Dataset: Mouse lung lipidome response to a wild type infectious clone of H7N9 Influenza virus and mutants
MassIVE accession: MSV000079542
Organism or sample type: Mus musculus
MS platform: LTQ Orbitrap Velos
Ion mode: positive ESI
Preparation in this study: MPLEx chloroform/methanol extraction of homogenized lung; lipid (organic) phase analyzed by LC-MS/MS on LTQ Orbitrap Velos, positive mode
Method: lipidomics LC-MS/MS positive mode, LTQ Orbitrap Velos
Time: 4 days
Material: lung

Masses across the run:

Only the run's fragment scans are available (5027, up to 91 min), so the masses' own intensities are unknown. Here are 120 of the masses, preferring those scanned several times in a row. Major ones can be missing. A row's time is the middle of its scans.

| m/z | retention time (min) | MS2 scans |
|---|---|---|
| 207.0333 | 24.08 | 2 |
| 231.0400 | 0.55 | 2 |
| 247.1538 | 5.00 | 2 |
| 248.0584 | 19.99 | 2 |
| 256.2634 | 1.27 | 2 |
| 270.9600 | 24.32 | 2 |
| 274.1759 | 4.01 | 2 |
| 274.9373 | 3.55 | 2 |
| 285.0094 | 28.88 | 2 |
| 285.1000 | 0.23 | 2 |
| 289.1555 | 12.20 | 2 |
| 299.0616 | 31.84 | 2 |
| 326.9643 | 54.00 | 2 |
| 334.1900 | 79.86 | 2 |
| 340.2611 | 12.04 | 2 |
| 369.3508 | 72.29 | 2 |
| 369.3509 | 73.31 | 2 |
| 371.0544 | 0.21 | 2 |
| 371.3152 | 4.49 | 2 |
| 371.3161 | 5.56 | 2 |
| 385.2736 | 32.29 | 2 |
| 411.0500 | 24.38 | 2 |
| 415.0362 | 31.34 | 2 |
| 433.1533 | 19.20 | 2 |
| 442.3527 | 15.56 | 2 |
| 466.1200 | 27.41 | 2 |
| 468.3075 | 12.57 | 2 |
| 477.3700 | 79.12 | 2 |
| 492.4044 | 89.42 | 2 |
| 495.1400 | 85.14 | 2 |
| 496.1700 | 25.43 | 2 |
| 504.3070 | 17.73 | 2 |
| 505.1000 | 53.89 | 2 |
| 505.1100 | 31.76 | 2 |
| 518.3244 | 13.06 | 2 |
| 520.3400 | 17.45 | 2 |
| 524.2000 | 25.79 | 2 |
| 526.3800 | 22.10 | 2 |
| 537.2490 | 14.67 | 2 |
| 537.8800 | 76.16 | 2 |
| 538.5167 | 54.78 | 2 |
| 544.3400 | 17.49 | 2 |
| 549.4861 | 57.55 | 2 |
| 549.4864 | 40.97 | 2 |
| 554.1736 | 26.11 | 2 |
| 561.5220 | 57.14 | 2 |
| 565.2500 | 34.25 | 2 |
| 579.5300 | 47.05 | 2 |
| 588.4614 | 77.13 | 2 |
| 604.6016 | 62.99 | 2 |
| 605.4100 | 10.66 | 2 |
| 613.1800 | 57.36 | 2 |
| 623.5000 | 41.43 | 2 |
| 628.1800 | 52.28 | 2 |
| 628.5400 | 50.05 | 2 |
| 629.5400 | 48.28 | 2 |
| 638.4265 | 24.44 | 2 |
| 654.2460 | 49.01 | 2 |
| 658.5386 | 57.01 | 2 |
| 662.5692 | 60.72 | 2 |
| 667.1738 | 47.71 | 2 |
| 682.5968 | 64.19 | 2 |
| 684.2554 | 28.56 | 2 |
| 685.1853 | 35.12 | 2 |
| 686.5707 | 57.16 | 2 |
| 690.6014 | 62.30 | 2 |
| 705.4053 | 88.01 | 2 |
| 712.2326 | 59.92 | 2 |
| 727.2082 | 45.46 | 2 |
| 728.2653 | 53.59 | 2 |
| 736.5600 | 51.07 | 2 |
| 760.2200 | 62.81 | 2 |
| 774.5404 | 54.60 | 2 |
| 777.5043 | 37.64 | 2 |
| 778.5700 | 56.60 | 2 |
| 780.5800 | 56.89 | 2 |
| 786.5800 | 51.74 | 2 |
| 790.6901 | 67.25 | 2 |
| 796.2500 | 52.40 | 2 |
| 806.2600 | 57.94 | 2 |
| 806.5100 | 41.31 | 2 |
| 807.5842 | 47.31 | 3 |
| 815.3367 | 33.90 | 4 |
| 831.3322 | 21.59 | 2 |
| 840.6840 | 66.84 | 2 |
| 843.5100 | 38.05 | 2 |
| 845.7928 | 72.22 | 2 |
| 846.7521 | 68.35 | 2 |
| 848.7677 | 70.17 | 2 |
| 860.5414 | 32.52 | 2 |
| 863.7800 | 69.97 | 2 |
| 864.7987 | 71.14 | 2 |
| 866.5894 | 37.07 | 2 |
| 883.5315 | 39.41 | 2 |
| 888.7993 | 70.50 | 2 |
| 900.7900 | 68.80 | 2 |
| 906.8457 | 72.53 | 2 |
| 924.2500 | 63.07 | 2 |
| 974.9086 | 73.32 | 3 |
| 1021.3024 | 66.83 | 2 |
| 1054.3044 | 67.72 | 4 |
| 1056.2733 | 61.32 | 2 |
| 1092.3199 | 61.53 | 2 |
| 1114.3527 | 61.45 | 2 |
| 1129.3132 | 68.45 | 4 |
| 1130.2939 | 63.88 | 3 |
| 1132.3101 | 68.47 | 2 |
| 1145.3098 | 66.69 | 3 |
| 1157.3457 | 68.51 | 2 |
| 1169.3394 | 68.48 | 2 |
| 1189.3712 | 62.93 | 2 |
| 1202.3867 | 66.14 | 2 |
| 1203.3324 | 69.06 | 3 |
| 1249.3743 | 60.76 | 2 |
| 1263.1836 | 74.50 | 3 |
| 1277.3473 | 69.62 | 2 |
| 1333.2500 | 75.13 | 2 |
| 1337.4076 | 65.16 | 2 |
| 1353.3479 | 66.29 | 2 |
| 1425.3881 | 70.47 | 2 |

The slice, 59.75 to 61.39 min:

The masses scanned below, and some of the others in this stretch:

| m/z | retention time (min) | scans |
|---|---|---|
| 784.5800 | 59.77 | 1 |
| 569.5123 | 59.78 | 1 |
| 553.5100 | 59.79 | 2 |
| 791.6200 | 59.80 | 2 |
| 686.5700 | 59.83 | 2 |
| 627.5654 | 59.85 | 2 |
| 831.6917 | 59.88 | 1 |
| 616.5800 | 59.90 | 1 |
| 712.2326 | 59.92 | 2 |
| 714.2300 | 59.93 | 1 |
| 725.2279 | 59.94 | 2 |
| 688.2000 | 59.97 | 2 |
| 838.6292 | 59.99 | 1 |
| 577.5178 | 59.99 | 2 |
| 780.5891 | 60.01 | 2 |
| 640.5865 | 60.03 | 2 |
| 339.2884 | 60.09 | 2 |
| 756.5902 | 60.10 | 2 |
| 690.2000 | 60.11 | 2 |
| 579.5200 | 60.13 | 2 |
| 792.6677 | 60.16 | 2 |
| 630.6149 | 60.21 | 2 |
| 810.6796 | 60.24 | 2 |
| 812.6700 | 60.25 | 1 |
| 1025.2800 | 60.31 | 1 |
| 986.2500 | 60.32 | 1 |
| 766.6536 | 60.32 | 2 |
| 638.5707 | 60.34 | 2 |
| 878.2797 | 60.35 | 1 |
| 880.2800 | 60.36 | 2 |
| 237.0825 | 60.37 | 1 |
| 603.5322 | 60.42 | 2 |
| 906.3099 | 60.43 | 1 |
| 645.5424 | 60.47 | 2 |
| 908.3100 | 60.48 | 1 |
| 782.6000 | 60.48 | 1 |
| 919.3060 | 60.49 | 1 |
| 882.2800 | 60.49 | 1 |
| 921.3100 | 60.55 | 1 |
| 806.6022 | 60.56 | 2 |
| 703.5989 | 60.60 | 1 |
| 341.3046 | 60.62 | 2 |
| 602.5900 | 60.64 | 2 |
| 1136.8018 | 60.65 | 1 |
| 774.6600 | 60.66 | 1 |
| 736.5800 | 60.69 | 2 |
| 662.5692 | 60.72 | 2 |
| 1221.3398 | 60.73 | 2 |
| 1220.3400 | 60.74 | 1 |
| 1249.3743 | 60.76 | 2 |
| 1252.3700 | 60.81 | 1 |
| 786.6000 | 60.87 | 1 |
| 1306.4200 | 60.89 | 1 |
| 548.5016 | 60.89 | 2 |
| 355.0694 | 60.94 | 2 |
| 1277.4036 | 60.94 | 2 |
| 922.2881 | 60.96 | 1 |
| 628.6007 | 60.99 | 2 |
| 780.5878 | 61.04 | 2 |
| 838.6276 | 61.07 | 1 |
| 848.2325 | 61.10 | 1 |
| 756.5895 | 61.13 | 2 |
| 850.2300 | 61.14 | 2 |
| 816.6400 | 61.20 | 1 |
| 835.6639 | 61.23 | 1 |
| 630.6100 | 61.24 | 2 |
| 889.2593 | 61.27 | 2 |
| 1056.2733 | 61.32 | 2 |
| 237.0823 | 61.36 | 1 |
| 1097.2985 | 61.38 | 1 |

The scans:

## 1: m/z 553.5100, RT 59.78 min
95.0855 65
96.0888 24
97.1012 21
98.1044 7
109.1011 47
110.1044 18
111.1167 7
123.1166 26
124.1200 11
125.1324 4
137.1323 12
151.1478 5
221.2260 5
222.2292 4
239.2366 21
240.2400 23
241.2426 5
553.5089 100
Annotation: Fragments with one fitting formula: 151.1478 C11H19+, 137.1323 C10H17+, 125.1324 C9H17+, 123.1166 C9H15+, 111.1167 C8H15+, 109.1011 C8H13+, 97.1012 C7H13+, 95.0855 C7H11+. No confident formula. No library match.

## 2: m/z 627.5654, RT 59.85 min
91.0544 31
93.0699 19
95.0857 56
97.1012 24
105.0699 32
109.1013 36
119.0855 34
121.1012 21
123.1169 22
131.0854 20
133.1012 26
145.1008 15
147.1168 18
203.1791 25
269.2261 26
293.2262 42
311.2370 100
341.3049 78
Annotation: Fragments with one fitting formula: 147.1168 C11H15+, 145.1008 C11H13+, 133.1012 C10H13+, 131.0854 C10H11+, 123.1169 C9H15+, 121.1012 C9H13+, 119.0855 C9H11+, 109.1013 C8H13+, 105.0699 C8H9+, 97.1012 C7H13+, 95.0857 C7H11+, 93.0699 C7H9+, 91.0544 C7H7+. Often a marker: 91.0544 (benzyl or tropylium); isomers are possible. No confident formula. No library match.

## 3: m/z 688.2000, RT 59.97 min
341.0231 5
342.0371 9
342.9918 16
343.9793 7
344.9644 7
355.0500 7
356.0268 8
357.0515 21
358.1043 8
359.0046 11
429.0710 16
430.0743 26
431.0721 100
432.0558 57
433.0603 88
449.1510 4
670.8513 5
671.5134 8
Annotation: Candidate ion formulas, none certain: C29H39NO16P+, score 0.09. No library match.

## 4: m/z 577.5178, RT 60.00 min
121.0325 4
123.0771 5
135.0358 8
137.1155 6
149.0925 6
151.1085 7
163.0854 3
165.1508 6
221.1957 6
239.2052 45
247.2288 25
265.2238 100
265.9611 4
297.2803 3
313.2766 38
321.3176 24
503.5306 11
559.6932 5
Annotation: Composition C37H69O4+; not identified further. A better scan would help confirm this.

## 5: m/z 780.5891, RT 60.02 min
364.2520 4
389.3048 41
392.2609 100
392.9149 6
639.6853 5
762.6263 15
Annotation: Ion formula probably C45H83NO7P+.
Peak assignments: 389.3048: C25H41O3+

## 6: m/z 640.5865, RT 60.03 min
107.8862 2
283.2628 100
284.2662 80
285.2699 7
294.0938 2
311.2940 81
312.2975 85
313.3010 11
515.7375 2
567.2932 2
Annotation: Ion formula probably C39H78NO5+.
Peak assignments: 311.2940: C20H39O2+; 283.2628: C18H35O2+

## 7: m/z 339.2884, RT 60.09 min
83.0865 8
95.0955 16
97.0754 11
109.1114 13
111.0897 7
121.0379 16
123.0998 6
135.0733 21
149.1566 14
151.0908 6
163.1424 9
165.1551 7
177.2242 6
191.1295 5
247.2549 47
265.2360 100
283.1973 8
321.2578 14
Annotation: Composition C21H39O3+; not identified further. A better scan would help confirm this. Some main peaks are unassigned, so the spectrum may be mixed.

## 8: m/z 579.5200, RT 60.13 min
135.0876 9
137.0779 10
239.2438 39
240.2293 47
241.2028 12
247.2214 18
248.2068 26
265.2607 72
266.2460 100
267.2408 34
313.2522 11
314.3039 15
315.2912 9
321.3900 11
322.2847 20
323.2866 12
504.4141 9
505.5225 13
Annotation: Losses from the precursor: C2H2O3 to 505.5225. No confident formula. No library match.

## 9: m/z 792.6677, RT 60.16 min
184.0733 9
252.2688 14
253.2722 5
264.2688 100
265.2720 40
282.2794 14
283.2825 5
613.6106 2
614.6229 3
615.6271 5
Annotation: Tentatively the lipid HexCer 42:2;O2 (C48H91NO8, [M+H-H2O]+).
Peak assignments: 282.2794: C18H36NO+; 264.2688: C18H34N+; 252.2688: C17H34N+

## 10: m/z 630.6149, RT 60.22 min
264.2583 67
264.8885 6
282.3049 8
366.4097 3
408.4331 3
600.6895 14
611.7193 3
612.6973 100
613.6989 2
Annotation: Composition C42H80NO2+; not identified further. A better scan would help confirm this. Some main peaks are unassigned, so the spectrum may be mixed.

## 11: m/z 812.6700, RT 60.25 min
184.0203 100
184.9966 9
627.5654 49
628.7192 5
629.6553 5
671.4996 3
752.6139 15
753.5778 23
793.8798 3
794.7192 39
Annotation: Ion formula probably C45H93N2NaO6P+. The selected precursor is its M+1 isotope peak.

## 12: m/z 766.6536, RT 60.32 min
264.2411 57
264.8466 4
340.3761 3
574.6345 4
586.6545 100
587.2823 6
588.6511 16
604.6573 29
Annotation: Composition C46H88NO7+; not identified further. A better scan would help confirm this.

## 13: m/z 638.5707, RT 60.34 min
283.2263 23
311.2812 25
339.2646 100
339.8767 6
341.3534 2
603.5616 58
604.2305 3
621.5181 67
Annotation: Ion formula probably C39H76NO5+. Some main peaks are unassigned, so the spectrum may be mixed.

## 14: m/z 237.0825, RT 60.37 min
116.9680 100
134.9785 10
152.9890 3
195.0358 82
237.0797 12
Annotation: Likely inorganic or metal-containing ion.

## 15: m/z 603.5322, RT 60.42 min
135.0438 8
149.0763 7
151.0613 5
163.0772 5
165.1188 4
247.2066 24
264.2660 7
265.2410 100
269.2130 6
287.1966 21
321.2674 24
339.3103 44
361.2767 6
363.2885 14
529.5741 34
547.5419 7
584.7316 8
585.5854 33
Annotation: Ion formula probably C39H71O4+. A better scan would help confirm this. Some main peaks are unassigned, so the spectrum may be mixed.

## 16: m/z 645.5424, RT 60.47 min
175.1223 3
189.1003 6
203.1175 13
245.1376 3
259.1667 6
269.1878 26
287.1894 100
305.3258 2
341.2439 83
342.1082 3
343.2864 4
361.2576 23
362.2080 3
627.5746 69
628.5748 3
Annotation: Composition C41H73O5+; not identified further. A better scan would help confirm this. Some main peaks are unassigned, so the spectrum may be mixed.

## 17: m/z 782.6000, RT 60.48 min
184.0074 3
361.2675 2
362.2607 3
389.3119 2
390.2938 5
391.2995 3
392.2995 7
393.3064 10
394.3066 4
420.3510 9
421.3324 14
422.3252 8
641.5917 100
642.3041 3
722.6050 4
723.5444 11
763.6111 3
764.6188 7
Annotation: Ion formula probably C45H85NO7P+. A better scan would help confirm this.

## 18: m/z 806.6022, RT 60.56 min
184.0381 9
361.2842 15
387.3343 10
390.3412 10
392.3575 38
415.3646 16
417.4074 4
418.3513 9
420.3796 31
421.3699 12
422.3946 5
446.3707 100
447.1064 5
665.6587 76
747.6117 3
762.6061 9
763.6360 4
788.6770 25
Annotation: Ion formula probably C47H85NO7P+. A better scan would help confirm this.

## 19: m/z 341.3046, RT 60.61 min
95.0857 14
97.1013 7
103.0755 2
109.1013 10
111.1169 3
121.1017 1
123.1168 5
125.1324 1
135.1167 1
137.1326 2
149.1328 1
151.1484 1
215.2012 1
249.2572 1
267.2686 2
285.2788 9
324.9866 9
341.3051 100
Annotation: Probably MG 18:0, C21H42O4, as [M+H-H2O]+.
Peak assignments: 341.3051: C21H41O3+ precursor; 285.2788: C18H37O2+ (loss of C3H4O); 267.2686: C18H35O+ (loss of C3H6O2); 249.2572: C18H33+ (loss of C3H8O3); 215.2012: C13H27O2+ (loss of C8H14O); 151.1484: C11H19+ (loss of C10H22O3); 149.1328: C11H17+; 137.1326: C10H17+; 135.1167: C10H15+; 125.1324: C9H17+; 123.1168: C9H15+; 121.1017: C9H13+; 111.1169: C8H15+; 109.1013: C8H13+; 103.0755: C5H11O2+; 97.1013: C7H13+; 95.0857: C7H11+

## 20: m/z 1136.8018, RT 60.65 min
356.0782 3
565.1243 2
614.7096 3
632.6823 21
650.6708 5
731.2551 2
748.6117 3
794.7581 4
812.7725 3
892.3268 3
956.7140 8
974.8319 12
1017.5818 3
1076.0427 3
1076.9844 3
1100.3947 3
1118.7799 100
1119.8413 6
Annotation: Ion formula probably C60H114NO18+.

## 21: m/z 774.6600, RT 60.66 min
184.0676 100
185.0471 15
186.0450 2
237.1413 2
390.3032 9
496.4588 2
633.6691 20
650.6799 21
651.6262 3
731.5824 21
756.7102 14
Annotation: Ion formula probably C48H88NO6+. Some main peaks are unassigned, so the spectrum may be mixed.

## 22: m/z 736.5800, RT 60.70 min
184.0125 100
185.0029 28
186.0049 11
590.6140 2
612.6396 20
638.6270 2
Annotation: Ion formula probably C40H83NO8P+. A better scan would help confirm this.

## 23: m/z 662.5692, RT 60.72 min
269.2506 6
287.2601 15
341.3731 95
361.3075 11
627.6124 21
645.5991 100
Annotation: Ion formula probably C41H76NO5+. A better scan would help confirm this. Some main peaks are unassigned, so the spectrum may be mixed.

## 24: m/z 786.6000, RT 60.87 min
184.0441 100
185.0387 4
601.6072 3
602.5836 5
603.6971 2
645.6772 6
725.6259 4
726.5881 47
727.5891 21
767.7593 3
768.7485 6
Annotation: Ion formula probably C44H85NO8P+. A better scan would help confirm this.

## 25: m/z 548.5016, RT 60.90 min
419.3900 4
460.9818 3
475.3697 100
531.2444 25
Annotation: Ion formula probably C35H66NO3+. A better scan would help confirm this. Some main peaks are unassigned, so the spectrum may be mixed.

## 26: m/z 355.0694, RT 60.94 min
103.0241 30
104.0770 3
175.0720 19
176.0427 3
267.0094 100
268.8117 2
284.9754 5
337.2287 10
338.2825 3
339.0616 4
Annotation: Likely siloxane background ion. A better scan would help confirm this.

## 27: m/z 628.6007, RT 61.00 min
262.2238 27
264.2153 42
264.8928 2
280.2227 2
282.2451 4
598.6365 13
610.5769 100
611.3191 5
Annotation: Composition C42H78NO2+; not identified further. A better scan would help confirm this. Some main peaks are unassigned, so the spectrum may be mixed.

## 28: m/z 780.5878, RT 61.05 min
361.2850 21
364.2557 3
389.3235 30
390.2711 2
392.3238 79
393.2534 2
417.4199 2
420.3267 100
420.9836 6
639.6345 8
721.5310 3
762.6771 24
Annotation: Ion formula probably C45H83NO7P+. A better scan would help confirm this.

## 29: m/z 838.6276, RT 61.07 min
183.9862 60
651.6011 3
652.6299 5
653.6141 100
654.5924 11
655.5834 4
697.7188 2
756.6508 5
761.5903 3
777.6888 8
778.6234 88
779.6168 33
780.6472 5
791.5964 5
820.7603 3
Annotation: Tentatively the lipid PC 38:1 (C46H90NO8P, [M+Na]+). Another ion of the same compound would help confirm this.
Peak assignments: 756.6508: C46H87NNaO5+ (loss of H3O3P)

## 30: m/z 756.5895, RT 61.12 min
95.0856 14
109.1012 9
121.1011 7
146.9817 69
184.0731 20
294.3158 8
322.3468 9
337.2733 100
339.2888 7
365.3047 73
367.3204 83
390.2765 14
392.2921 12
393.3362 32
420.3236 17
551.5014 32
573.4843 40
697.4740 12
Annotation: Ion formula probably C43H83NO7P+.
Peak assignments: 551.5014: C35H67O4+; 420.3236: C22H47NO4P+; 393.3362: C25H45O3+; 392.2921: C20H43NO4P+; 390.2765: C20H41NO4P+; 367.3204: C23H43O3+; 365.3047: C23H41O3+; 339.2888: C21H39O3+; 337.2733: C21H37O3+; 322.3468: C22H44N+; 294.3158: C20H40N+; 184.0731: C5H15NO4P+; 121.1011: C9H13+; 109.1012: C8H13+; 95.0856: C7H11+

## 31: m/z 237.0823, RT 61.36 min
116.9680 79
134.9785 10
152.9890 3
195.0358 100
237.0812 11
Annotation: Likely inorganic or metal-containing ion.

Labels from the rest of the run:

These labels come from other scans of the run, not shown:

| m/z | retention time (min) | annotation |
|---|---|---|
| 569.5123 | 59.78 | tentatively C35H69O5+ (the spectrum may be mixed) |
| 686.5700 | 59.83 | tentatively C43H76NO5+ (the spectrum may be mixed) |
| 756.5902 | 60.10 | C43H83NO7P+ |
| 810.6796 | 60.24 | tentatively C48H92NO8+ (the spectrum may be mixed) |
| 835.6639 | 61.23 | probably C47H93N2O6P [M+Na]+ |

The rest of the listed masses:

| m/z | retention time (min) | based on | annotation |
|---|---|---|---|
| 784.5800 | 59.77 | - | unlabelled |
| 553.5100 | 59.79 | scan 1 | unlabelled |
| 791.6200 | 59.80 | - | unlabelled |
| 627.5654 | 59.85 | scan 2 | unlabelled |
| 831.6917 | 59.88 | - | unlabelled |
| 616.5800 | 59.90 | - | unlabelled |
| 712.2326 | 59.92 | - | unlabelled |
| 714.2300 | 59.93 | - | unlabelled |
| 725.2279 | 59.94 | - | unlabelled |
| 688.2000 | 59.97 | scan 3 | unlabelled |
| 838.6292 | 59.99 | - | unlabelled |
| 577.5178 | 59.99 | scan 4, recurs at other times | probably C37H69O4+ (perhaps background, or a peak's tail) |
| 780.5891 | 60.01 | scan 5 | tentatively C45H83NO7P+ |
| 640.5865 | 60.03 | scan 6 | tentatively C39H78NO5+ |
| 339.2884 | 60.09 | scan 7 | probably C21H39O3+ (the spectrum may be mixed) |
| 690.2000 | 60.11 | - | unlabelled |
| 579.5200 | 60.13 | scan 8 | unlabelled |
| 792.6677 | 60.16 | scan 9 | tentatively HexCer 42:2;O2, C48H91NO8 [M+H-H2O]+ |
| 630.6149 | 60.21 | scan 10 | probably C42H80NO2+ (the spectrum may be mixed) |
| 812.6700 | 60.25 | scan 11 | perhaps an isotope peak of C45H93N2NaO6P+ |
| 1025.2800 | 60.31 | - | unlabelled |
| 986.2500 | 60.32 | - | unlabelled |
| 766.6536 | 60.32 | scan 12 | probably C46H88NO7+ |
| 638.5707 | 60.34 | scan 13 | tentatively C39H76NO5+ (the spectrum may be mixed) |
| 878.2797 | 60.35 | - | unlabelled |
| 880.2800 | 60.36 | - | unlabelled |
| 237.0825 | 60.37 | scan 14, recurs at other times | probably an inorganic or metal-containing ion (perhaps background, or a peak's tail) |
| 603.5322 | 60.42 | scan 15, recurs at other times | tentatively C39H71O4+ (the spectrum may be mixed) (perhaps background, or a peak's tail) |
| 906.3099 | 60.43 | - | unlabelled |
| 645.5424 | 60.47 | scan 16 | probably C41H73O5+ (the spectrum may be mixed) |
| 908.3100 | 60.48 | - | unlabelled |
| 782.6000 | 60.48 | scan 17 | tentatively C45H85NO7P+ |
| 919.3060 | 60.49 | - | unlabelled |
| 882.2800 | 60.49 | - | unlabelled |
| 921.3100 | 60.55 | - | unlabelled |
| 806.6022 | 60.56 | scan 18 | tentatively C47H85NO7P+ |
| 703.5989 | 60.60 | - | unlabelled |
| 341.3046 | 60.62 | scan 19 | likely MG 18:0, C21H42O4 [M+H-H2O]+ |
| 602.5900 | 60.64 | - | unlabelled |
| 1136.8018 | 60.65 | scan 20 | tentatively C60H114NO18+ |
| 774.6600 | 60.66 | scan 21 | tentatively C48H88NO6+ (the spectrum may be mixed) |
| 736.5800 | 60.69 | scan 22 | tentatively C40H83NO8P+ |
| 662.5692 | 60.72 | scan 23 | tentatively C41H76NO5+ (the spectrum may be mixed) |
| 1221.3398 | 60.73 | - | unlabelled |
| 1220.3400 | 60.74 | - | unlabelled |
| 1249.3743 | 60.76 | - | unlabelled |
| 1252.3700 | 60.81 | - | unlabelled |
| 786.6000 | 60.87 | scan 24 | tentatively C44H85NO8P+ |
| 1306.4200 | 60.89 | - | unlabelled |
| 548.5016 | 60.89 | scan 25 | tentatively C35H66NO3+ (the spectrum may be mixed) |
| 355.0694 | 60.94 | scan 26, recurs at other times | probably a siloxane background ion (perhaps background, or a peak's tail) |
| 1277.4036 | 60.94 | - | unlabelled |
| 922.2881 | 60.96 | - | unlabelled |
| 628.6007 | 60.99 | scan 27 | probably C42H78NO2+ (the spectrum may be mixed) |
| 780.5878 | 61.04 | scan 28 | tentatively C45H83NO7P+ |
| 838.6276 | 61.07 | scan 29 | tentatively PC 38:1, C46H90NO8P [M+Na]+ |
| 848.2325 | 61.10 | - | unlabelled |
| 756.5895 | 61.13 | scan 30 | tentatively C43H83NO7P+ |
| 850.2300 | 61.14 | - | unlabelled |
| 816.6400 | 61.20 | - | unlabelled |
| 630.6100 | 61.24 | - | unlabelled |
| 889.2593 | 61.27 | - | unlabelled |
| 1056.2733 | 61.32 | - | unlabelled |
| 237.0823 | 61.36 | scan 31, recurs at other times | probably an inorganic or metal-containing ion (perhaps background, or a peak's tail) |
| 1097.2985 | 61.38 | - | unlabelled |